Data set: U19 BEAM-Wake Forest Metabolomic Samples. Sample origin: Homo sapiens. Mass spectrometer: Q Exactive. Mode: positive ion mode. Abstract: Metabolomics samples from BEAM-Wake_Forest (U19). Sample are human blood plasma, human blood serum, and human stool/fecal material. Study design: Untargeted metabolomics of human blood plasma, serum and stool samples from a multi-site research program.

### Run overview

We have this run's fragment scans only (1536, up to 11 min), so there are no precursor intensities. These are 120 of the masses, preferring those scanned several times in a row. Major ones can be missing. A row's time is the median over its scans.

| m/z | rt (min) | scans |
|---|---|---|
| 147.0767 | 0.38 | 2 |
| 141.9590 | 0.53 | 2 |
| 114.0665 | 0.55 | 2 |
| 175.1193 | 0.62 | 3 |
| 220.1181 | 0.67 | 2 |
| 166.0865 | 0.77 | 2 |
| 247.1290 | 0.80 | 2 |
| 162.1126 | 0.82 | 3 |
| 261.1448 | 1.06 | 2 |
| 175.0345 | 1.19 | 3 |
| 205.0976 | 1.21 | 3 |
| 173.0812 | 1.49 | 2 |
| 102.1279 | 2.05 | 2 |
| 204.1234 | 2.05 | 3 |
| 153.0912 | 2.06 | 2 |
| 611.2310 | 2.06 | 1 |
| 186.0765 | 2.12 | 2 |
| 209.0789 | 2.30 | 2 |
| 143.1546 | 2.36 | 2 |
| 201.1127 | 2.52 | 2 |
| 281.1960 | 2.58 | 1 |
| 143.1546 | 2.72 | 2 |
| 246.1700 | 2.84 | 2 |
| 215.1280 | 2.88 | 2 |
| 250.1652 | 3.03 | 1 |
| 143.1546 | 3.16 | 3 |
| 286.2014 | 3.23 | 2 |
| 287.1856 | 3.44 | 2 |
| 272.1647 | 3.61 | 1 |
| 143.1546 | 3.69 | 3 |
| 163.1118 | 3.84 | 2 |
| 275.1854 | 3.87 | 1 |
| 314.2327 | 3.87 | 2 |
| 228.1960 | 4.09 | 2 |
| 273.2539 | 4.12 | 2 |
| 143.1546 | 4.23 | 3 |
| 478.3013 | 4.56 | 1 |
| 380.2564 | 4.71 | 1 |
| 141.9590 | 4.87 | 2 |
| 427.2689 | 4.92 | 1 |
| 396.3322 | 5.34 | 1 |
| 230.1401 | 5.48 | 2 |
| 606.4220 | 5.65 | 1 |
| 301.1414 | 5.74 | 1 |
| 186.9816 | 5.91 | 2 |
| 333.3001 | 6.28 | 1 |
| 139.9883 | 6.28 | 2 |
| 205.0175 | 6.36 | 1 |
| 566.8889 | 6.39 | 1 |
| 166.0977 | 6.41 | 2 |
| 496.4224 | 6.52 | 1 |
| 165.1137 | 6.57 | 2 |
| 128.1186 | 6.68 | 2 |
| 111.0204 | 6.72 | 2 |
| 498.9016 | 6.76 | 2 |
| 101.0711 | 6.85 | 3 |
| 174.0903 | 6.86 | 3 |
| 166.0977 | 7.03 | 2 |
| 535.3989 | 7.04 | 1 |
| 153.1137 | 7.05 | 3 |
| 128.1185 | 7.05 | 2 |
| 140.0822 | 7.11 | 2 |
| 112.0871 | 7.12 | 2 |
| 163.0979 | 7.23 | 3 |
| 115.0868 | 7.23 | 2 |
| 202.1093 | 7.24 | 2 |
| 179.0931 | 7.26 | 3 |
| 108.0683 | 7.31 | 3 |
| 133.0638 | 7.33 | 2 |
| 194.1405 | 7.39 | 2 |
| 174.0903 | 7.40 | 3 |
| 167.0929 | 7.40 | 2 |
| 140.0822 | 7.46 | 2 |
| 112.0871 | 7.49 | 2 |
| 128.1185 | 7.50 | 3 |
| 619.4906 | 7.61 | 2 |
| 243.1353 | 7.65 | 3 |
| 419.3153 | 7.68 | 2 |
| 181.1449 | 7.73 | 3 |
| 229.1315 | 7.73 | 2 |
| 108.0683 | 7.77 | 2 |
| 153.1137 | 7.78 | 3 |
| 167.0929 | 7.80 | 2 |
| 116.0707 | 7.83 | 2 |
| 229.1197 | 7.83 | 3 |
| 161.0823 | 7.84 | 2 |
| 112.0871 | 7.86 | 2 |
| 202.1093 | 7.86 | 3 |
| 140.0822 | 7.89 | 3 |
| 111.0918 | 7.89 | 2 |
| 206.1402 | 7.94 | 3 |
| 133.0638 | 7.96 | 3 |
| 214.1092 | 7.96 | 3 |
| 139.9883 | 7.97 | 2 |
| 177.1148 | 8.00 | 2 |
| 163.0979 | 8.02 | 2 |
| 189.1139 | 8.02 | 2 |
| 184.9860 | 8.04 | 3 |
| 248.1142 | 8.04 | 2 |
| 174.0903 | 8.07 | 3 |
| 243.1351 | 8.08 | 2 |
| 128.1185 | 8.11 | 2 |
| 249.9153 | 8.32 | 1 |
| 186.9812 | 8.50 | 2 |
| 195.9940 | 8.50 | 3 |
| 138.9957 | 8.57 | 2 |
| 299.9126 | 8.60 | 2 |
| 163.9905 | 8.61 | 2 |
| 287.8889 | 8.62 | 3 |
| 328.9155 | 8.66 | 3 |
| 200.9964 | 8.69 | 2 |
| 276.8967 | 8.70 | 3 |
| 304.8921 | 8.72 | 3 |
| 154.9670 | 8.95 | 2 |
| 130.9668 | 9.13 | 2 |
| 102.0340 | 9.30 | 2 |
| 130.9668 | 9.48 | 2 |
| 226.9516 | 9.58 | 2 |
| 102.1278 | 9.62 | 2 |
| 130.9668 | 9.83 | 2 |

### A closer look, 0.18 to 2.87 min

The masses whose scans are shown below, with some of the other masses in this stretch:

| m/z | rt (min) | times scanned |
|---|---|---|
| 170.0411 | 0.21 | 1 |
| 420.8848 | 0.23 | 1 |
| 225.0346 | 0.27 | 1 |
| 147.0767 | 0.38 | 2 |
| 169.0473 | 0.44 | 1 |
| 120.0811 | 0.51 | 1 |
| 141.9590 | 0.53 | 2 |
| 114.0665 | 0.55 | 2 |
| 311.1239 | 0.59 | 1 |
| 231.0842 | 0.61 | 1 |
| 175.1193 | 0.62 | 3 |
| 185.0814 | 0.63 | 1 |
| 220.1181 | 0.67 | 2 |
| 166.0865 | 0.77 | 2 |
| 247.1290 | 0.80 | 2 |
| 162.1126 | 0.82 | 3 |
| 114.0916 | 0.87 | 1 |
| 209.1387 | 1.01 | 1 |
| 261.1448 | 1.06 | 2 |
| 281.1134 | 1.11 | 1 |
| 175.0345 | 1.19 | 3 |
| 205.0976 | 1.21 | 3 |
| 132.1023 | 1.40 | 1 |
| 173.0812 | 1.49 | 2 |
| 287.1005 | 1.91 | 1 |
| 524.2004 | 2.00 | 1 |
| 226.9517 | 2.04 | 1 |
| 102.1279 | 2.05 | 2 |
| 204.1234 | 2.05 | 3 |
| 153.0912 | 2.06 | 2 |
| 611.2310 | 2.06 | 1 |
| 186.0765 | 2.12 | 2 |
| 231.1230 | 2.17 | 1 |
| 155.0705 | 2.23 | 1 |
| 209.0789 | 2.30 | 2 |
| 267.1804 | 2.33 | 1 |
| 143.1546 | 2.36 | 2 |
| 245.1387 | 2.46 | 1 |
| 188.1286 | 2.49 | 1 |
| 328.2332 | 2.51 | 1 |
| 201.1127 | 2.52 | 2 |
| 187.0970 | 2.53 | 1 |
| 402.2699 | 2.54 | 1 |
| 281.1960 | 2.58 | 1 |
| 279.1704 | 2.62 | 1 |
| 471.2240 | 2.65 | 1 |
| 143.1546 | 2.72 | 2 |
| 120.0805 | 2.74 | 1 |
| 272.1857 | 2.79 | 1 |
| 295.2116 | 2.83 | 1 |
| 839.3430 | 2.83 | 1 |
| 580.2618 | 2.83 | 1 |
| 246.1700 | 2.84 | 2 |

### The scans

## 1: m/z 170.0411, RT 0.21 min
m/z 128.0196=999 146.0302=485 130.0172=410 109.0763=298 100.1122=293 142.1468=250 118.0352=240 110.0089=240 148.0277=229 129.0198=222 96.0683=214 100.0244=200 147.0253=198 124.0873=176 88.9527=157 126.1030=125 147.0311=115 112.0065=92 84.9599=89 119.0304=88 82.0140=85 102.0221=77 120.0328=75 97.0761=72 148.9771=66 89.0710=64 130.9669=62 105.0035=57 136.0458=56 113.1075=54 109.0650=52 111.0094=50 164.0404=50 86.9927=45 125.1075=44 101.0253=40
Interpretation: Small ions: 109.0650 C7H9O+. Formula: undetermined. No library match.

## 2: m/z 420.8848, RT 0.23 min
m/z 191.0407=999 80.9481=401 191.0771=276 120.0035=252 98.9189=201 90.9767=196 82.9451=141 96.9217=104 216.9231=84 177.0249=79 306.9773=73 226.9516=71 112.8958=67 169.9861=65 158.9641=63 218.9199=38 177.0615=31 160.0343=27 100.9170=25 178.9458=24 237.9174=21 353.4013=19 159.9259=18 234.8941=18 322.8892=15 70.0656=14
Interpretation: Likely inorganic or metal-containing ion. Confidence 0.80.

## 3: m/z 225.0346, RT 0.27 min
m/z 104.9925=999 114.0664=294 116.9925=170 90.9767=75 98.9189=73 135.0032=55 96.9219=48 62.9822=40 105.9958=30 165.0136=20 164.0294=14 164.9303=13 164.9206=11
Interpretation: Candidate ion formulas, none certain: C7H14O4PS+ 0.19. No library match.

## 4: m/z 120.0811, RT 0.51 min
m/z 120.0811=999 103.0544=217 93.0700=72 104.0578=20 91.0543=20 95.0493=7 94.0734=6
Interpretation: Composition C8H10N+; not identified further. Confidence 1.00.
Fragment ions: 91.0543 C7H7+ loss of CH3N | 93.0700 C7H9+ loss of HCN | 103.0544 C8H7+ loss of NH3 | 120.0811 C8H10N+ precursor

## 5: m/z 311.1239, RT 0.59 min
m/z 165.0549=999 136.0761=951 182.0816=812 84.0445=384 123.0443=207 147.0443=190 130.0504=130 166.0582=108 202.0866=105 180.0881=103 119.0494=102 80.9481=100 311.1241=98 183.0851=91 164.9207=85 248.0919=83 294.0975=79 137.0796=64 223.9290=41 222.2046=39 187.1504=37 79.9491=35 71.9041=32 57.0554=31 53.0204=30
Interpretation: Putatively Glutamyltyrosine (C14H18N2O6, [M+H]+): NC(CCC(O)=NC(Cc1ccc(O)cc1)C(=O)O)C(=O)O.
Fragment ions: 84.0445 C4H6NO+ | 119.0494 C8H7O+ | 123.0443 C7H7O2+ | 130.0504 C5H8NO3+ | 136.0761 C8H10NO+ tyrosine immonium | 147.0443 C9H7O2+ | 165.0549 C9H9O3+ | 182.0816 C9H12NO3+ | 202.0866 C12H12NO2+ | 248.0919 C13H14NO4+ loss of CH5NO2 | 294.0975 C14H16NO6+ loss of NH3 | 311.1241 C14H19N2O6+ precursor

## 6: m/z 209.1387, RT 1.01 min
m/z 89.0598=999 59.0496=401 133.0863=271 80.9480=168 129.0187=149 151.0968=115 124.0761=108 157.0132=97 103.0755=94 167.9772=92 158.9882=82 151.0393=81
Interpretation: Ion C9H21O5+, likely [M+H]+ of C9H20O5; structure open. Confidence 0.96.
Fragment ions: 59.0496 C3H7O+ | 89.0598 C4H9O2+ | 103.0755 C5H11O2+ | 133.0863 C6H13O3+ loss of C3H8O2 | 151.0968 C6H15O4+ loss of C3H6O
Chance of each structure for C9H20O5 [M+H]+: 2-[2-[2-(2-hydroxyethoxy)ethoxy]ethoxy]propan-1-ol, CC(CO)OCCOCCOCCO (in silico) 16% | COCCOCCOCCOCCO 6% | something else 78%

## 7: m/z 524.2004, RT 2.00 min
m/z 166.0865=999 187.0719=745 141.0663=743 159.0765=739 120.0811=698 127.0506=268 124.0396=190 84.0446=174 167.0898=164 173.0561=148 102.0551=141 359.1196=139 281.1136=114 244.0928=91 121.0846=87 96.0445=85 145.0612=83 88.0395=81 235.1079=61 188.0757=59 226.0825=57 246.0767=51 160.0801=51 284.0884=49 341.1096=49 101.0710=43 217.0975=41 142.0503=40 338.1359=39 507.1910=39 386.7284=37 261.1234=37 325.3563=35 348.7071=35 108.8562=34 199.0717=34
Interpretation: Ion C22H30N5O10+, likely [M+H]+ of C22H29N5O10; structure open. Confidence 0.97.
Fragment ions: 84.0446 C4H6NO+ | 88.0395 C3H6NO2+ | 96.0445 C5H6NO+ | 101.0710 C4H9N2O+ | 102.0551 C4H8NO2+ | 120.0811 C8H10N+ | 124.0396 C6H6NO2+ | 127.0506 C5H7N2O2+ | 141.0663 C6H9N2O2+ | 142.0503 C6H8NO3+ | 145.0612 C5H9N2O3+ | 159.0765 C6H11N2O3+ | 166.0865 C9H12NO2+ | 173.0561 C6H9N2O4+ | 187.0719 C7H11N2O4+ | 217.0975 C12H13N2O2+ | 226.0825 C9H12N3O4+ | 235.1079 C12H15N2O3+ | 244.0928 C9H14N3O5+ | 246.0767 C13H12NO4+ | 281.1136 C13H17N2O5+ | 284.0884 C11H14N3O6+ | 341.1096 C13H17N4O7+ | 359.1196 C13H19N4O8+

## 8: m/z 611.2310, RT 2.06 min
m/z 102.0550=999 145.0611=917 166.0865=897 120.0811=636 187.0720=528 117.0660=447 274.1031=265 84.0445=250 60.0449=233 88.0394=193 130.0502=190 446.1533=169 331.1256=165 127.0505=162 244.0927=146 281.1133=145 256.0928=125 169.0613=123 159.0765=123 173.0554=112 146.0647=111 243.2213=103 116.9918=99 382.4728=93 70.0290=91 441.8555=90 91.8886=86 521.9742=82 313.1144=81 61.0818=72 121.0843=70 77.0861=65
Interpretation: Ion C25H35N6O12+, likely [M+H]+ of C25H34N6O12; structure open. Confidence 0.98.
Fragment ions: 60.0449 C2H6NO+ | 70.0290 C3H4NO+ | 84.0445 C4H6NO+ | 88.0394 C3H6NO2+ | 102.0550 C4H8NO2+ | 117.0660 C4H9N2O2+ | 120.0811 C8H10N+ | 127.0505 C5H7N2O2+ | 130.0502 C5H8NO3+ | 145.0611 C5H9N2O3+ | 159.0765 C6H11N2O3+ | 166.0865 C9H12NO2+ | 169.0613 C7H9N2O3+ | 173.0554 C6H9N2O4+ | 187.0720 C7H11N2O4+ | 244.0927 C9H14N3O5+ | 256.0928 C10H14N3O5+ | 274.1031 C10H16N3O6+ | 281.1133 C13H17N2O5+ | 331.1256 C12H19N4O7+ | 446.1533 C16H24N5O10+

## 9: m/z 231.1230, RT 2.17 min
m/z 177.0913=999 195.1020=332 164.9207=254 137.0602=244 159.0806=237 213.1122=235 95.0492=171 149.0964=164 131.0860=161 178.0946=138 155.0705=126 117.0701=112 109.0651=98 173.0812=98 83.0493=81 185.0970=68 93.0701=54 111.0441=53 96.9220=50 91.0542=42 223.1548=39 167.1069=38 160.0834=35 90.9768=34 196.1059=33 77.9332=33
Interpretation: Ion C11H19O5+, likely [M+H]+ of C11H18O5; structure open. Confidence 0.90.
Fragment ions: 83.0493 C5H7O+ | 91.0542 C7H7+ | 93.0701 C7H9+ | 95.0492 C6H7O+ | 109.0651 C7H9O+ | 111.0441 C6H7O2+ | 117.0701 C9H9+ | 131.0860 C10H11+ | 137.0602 C8H9O2+ | 149.0964 C10H13O+ | 155.0705 C8H11O3+ loss of C3H8O2 | 159.0806 C11H11O+ | 173.0812 C8H13O4+ loss of C3H6O | 177.0913 C11H13O2+ loss of 3 H2O | 195.1020 C11H15O3+ loss of 2 H2O | 213.1122 C11H17O4+ loss of H2O

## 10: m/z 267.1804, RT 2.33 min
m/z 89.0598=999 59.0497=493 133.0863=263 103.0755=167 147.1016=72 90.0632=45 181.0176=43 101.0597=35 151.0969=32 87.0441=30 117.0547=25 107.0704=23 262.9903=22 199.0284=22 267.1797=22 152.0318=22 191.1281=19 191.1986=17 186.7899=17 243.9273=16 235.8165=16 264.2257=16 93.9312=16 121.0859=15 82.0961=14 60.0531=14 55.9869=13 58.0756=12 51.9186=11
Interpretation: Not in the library, but it fragments like 2,5,8,11,14-Pentaoxahexadecan-16-ol (COCCOCCOCCOCCOCCO) offset by +14.0157 = +CH2. Formula C12H26O6, [M+H]+. The formula is firmer than the structure.
Fragment ions: 59.0497 C3H7O+ | 87.0441 C4H7O2+ | 89.0598 C4H9O2+ | 101.0597 C5H9O2+ | 103.0755 C5H11O2+ | 133.0863 C6H13O3+ | 147.1016 C7H15O3+ | 191.1281 C9H19O4+ loss of C3H8O2 | 267.1797 C12H27O6+ precursor

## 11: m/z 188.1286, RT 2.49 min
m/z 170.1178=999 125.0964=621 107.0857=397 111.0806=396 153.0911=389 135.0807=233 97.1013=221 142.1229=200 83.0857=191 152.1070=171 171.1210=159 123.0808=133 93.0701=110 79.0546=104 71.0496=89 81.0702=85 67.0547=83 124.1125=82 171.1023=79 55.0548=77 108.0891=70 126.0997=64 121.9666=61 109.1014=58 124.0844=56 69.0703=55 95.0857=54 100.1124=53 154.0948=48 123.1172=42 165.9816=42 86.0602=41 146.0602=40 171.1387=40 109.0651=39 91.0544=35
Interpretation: [M+H]+ of C9H17NO3; best candidate, uncertain: 9-amino-9-oxononanoic acid, NC(=O)CCCCCCCC(=O)O. Confidence 0.50.
Fragment ions: 55.0548 C4H7+ | 67.0547 C5H7+ | 69.0703 C5H9+ | 71.0496 C4H7O+ | 79.0546 C6H7+ | 81.0702 C6H9+ | 83.0857 C6H11+ | 86.0602 C4H8NO+ | 93.0701 C7H9+ | 95.0857 C7H11+ loss of C2H7NO3 | 97.1013 C7H13+ loss of C2H5NO3 | 100.1124 C6H14N+ loss of C3H4O3 | 107.0857 C8H11+ | 109.1014 C8H13+ loss of CH5NO3 | 111.0806 C7H11O+ loss of C2H7NO2 | 123.0808 C8H11O+ | 124.1125 C8H14N+ loss of CH2O2 + H2O | 125.0964 C8H13O+ loss of CH5NO2 | 135.0807 C9H11O+ loss of 2 H2O + NH3 | 142.1229 C8H16NO+ loss of CH2O2 | 152.1070 C9H14NO+ loss of 2 H2O | 153.0911 C9H13O2+ loss of H2O + NH3 | 170.1178 C9H16NO2+ loss of H2O | 171.1023 C9H15O3+ loss of NH3
Chance of each structure for C9H17NO3 [M+H]+: 9-amino-9-oxononanoic acid, NC(=O)CCCCCCCC(=O)O 50% | 8-amino-7-oxononanoic acid, CC(N)C(=O)CCCCCC(=O)O 7% | 8-amino-2-methyl-8-oxooctanoic acid, CC(CCCCCC(N)=O)C(=O)O 5% | something else 38%

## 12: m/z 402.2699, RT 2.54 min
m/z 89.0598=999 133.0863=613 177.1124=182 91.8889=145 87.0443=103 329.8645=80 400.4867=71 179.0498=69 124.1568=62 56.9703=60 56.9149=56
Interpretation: Ion C17H40NO9+, likely [M+NH4]+ of C17H36O9; structure open. Confidence 0.96. Likely class: Organooxygen compounds.
Fragment ions: 87.0443 C4H7O2+ | 89.0598 C4H9O2+ | 133.0863 C6H13O3+ | 177.1124 C8H17O4+
Chance of each structure for C17H36O9 [M+NH4]+: COCCOCCOCCOCCOCCOCCOCCOCCO 23% | OCCOCCOCCOCCCOCCOCCOCCOCCO (in silico) 6% | OCCOCCOCCCOCCOCCOCCOCCOCCO (in silico) 3% | something else 68%

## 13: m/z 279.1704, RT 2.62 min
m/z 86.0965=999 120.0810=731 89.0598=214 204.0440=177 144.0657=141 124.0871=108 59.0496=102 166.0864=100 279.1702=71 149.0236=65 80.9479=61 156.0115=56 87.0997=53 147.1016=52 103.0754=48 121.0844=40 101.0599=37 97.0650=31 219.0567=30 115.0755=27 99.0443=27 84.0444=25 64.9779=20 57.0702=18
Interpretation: Tentative: H-Leu-Phe-OH (C15H22N2O3, [M+H]+), N(C(=O)C(N)CC(C)C)C(Cc1ccccc1)C(=O)O, or a close isomer.
Fragment ions: 84.0444 C4H6NO+ | 86.0965 C5H12N+ | 97.0650 C6H9O+ | 120.0810 C8H10N+ | 149.0236 C8H5O3+ | 166.0864 C9H12NO2+ | 279.1702 C15H23N2O3+ precursor

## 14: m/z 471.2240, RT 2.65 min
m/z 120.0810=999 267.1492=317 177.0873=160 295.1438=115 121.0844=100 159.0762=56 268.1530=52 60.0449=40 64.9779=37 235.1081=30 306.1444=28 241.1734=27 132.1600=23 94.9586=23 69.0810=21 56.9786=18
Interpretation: Ion C24H31N4O6+, likely [M+H]+ of C24H30N4O6; structure open. Confidence 1.00.
Fragment ions: 120.0810 C8H10N+ | 159.0762 C6H11N2O3+ | 177.0873 C6H13N2O4+ | 267.1492 C17H19N2O+ | 295.1438 C18H19N2O2+
Chance of each structure for C24H30N4O6 [M+H]+: CC(NC(=O)C(CO)NC(=O)C(Cc1ccccc1)NC(=O)C(N)Cc1ccccc1)C(=O)O (in silico) 21% | something else 79%

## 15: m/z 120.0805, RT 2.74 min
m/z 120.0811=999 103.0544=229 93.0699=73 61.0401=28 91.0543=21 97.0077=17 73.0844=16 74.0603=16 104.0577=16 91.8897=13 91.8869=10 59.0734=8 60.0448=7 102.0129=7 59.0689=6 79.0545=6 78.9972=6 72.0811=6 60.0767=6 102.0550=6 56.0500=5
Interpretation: Composition C8H10N+; not identified further. Confidence 1.00.
Fragment ions: 91.0543 C7H7+ loss of CH3N | 93.0699 C7H9+ loss of HCN | 103.0544 C8H7+ loss of NH3 | 120.0811 C8H10N+ precursor

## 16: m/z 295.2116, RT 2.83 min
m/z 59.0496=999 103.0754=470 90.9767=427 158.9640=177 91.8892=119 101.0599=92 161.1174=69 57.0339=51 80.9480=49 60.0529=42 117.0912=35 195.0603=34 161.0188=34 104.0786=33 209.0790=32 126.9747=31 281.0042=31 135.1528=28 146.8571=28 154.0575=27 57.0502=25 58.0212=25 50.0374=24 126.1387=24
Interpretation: Ion C14H31O6+, likely [M+H]+ of C14H30O6; structure open. Confidence 0.98.
Fragment ions: 57.0339 C3H5O+ | 59.0496 C3H7O+ | 101.0599 C5H9O2+ | 103.0754 C5H11O2+ | 161.1174 C8H17O3+

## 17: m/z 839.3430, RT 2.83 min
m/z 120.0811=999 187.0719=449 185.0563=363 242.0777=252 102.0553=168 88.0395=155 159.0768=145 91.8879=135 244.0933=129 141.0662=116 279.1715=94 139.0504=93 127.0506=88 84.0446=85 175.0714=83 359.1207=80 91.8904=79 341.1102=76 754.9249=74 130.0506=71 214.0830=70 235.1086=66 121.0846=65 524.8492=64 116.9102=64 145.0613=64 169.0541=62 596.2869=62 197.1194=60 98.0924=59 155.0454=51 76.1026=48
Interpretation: Small ions: 159.0768 C6H11N2O3+, 155.0454 C6H7N2O3+, 145.0613 C5H9N2O3+, 141.0662 C6H9N2O2+, 139.0504 C6H7N2O2+, 130.0506 C5H8NO3+, 127.0506 C5H7N2O2+, 120.0811 C8H10N+, 102.0553 C4H8NO2+, 88.0395 C3H6NO2+, 84.0446 C4H6NO+. Often a marker: 120.0811 (phenylalanine immonium); isomers are possible. Formula: undetermined. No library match.

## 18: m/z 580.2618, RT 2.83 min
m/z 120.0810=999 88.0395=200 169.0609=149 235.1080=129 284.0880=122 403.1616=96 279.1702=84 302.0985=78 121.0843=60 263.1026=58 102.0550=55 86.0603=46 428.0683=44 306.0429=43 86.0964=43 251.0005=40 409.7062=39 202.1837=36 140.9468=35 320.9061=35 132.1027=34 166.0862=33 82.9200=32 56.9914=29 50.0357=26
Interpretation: Ion C26H38N5O10+, likely [M+H]+ of C26H37N5O10; structure open. Confidence 0.97.
Fragment ions: 86.0603 C4H8NO+ | 86.0964 C5H12N+ | 88.0395 C3H6NO2+ | 102.0550 C4H8NO2+ | 120.0810 C8H10N+ | 169.0609 C7H9N2O3+ | 235.1080 C12H15N2O3+ | 263.1026 C13H15N2O4+ | 279.1702 C15H23N2O3+ | 284.0880 C11H14N3O6+ | 302.0985 C11H16N3O7+
Chance of each structure for C26H37N5O10 [M+H]+: CC(C)CC(NC(=O)C(Cc1ccccc1)NC(=O)C(CC(=O)O)NC(=O)CNC(=O)C(N)CCC(=O)O)C(=O)O (in silico) 6% | CCC(C)C(NC(=O)C(Cc1ccccc1)NC(=O)C(CC(=O)O)NC(=O)CNC(=O)C(N)CCC(=O)O)C(=O)O (in silico) 4% | something else 90%

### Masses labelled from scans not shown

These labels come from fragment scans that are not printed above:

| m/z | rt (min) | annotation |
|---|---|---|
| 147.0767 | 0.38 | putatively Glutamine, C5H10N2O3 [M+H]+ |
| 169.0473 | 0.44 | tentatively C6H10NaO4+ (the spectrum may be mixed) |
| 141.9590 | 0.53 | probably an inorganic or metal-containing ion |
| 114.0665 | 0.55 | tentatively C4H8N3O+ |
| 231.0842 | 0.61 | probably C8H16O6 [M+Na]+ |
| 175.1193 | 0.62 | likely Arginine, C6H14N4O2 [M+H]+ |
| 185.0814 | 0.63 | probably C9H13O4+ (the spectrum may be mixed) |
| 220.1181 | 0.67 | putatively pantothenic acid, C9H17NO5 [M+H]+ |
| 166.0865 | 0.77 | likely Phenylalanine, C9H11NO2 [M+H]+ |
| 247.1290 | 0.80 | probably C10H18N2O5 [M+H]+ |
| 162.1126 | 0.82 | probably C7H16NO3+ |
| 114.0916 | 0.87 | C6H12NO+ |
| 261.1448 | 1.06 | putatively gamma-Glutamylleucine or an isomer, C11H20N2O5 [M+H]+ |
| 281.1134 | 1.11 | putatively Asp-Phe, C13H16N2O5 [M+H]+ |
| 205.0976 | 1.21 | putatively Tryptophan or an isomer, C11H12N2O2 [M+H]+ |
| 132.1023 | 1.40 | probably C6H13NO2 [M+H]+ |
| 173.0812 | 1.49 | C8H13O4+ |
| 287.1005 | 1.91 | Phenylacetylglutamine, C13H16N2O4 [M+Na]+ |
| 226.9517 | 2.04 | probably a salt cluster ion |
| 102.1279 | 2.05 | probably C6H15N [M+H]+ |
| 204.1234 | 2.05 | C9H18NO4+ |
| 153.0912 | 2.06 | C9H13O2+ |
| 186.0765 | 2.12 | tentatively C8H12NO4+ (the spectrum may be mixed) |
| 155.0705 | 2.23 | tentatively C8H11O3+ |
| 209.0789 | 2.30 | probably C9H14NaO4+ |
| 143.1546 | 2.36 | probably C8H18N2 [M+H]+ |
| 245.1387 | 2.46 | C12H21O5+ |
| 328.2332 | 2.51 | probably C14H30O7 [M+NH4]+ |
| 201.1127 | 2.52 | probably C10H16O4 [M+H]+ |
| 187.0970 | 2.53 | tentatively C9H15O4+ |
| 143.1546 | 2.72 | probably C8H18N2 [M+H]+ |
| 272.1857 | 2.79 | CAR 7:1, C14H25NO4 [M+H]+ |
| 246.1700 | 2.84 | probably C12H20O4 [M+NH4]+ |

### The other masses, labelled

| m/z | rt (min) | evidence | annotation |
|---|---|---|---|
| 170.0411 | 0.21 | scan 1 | not assigned |
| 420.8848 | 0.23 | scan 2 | probably an inorganic or metal-containing ion |
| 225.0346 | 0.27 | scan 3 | not assigned |
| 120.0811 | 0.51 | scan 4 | C8H10N+ |
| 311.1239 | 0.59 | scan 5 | putatively Glutamyltyrosine, C14H18N2O6 [M+H]+ |
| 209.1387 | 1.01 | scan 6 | probably C9H20O5 [M+H]+ |
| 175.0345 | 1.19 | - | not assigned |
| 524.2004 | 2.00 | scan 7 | probably C22H29N5O10 [M+H]+ |
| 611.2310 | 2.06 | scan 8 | probably C25H34N6O12 [M+H]+ |
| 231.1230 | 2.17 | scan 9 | probably C11H18O5 [M+H]+ |
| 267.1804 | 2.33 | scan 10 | probably C12H26O6 [M+H]+ |
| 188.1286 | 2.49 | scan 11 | tentatively 9-amino-9-oxononanoic acid, C9H17NO3 [M+H]+ |
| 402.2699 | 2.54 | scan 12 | probably C17H36O9 [M+NH4]+ |
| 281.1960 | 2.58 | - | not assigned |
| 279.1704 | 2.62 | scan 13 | tentatively H-Leu-Phe-OH or an isomer, C15H22N2O3 [M+H]+ |
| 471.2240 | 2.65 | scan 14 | probably C24H30N4O6 [M+H]+ |
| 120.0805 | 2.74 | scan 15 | C8H10N+ |
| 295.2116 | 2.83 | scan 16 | probably C14H30O6 [M+H]+ |
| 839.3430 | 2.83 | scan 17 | not assigned |
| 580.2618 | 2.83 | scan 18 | probably C26H37N5O10 [M+H]+ |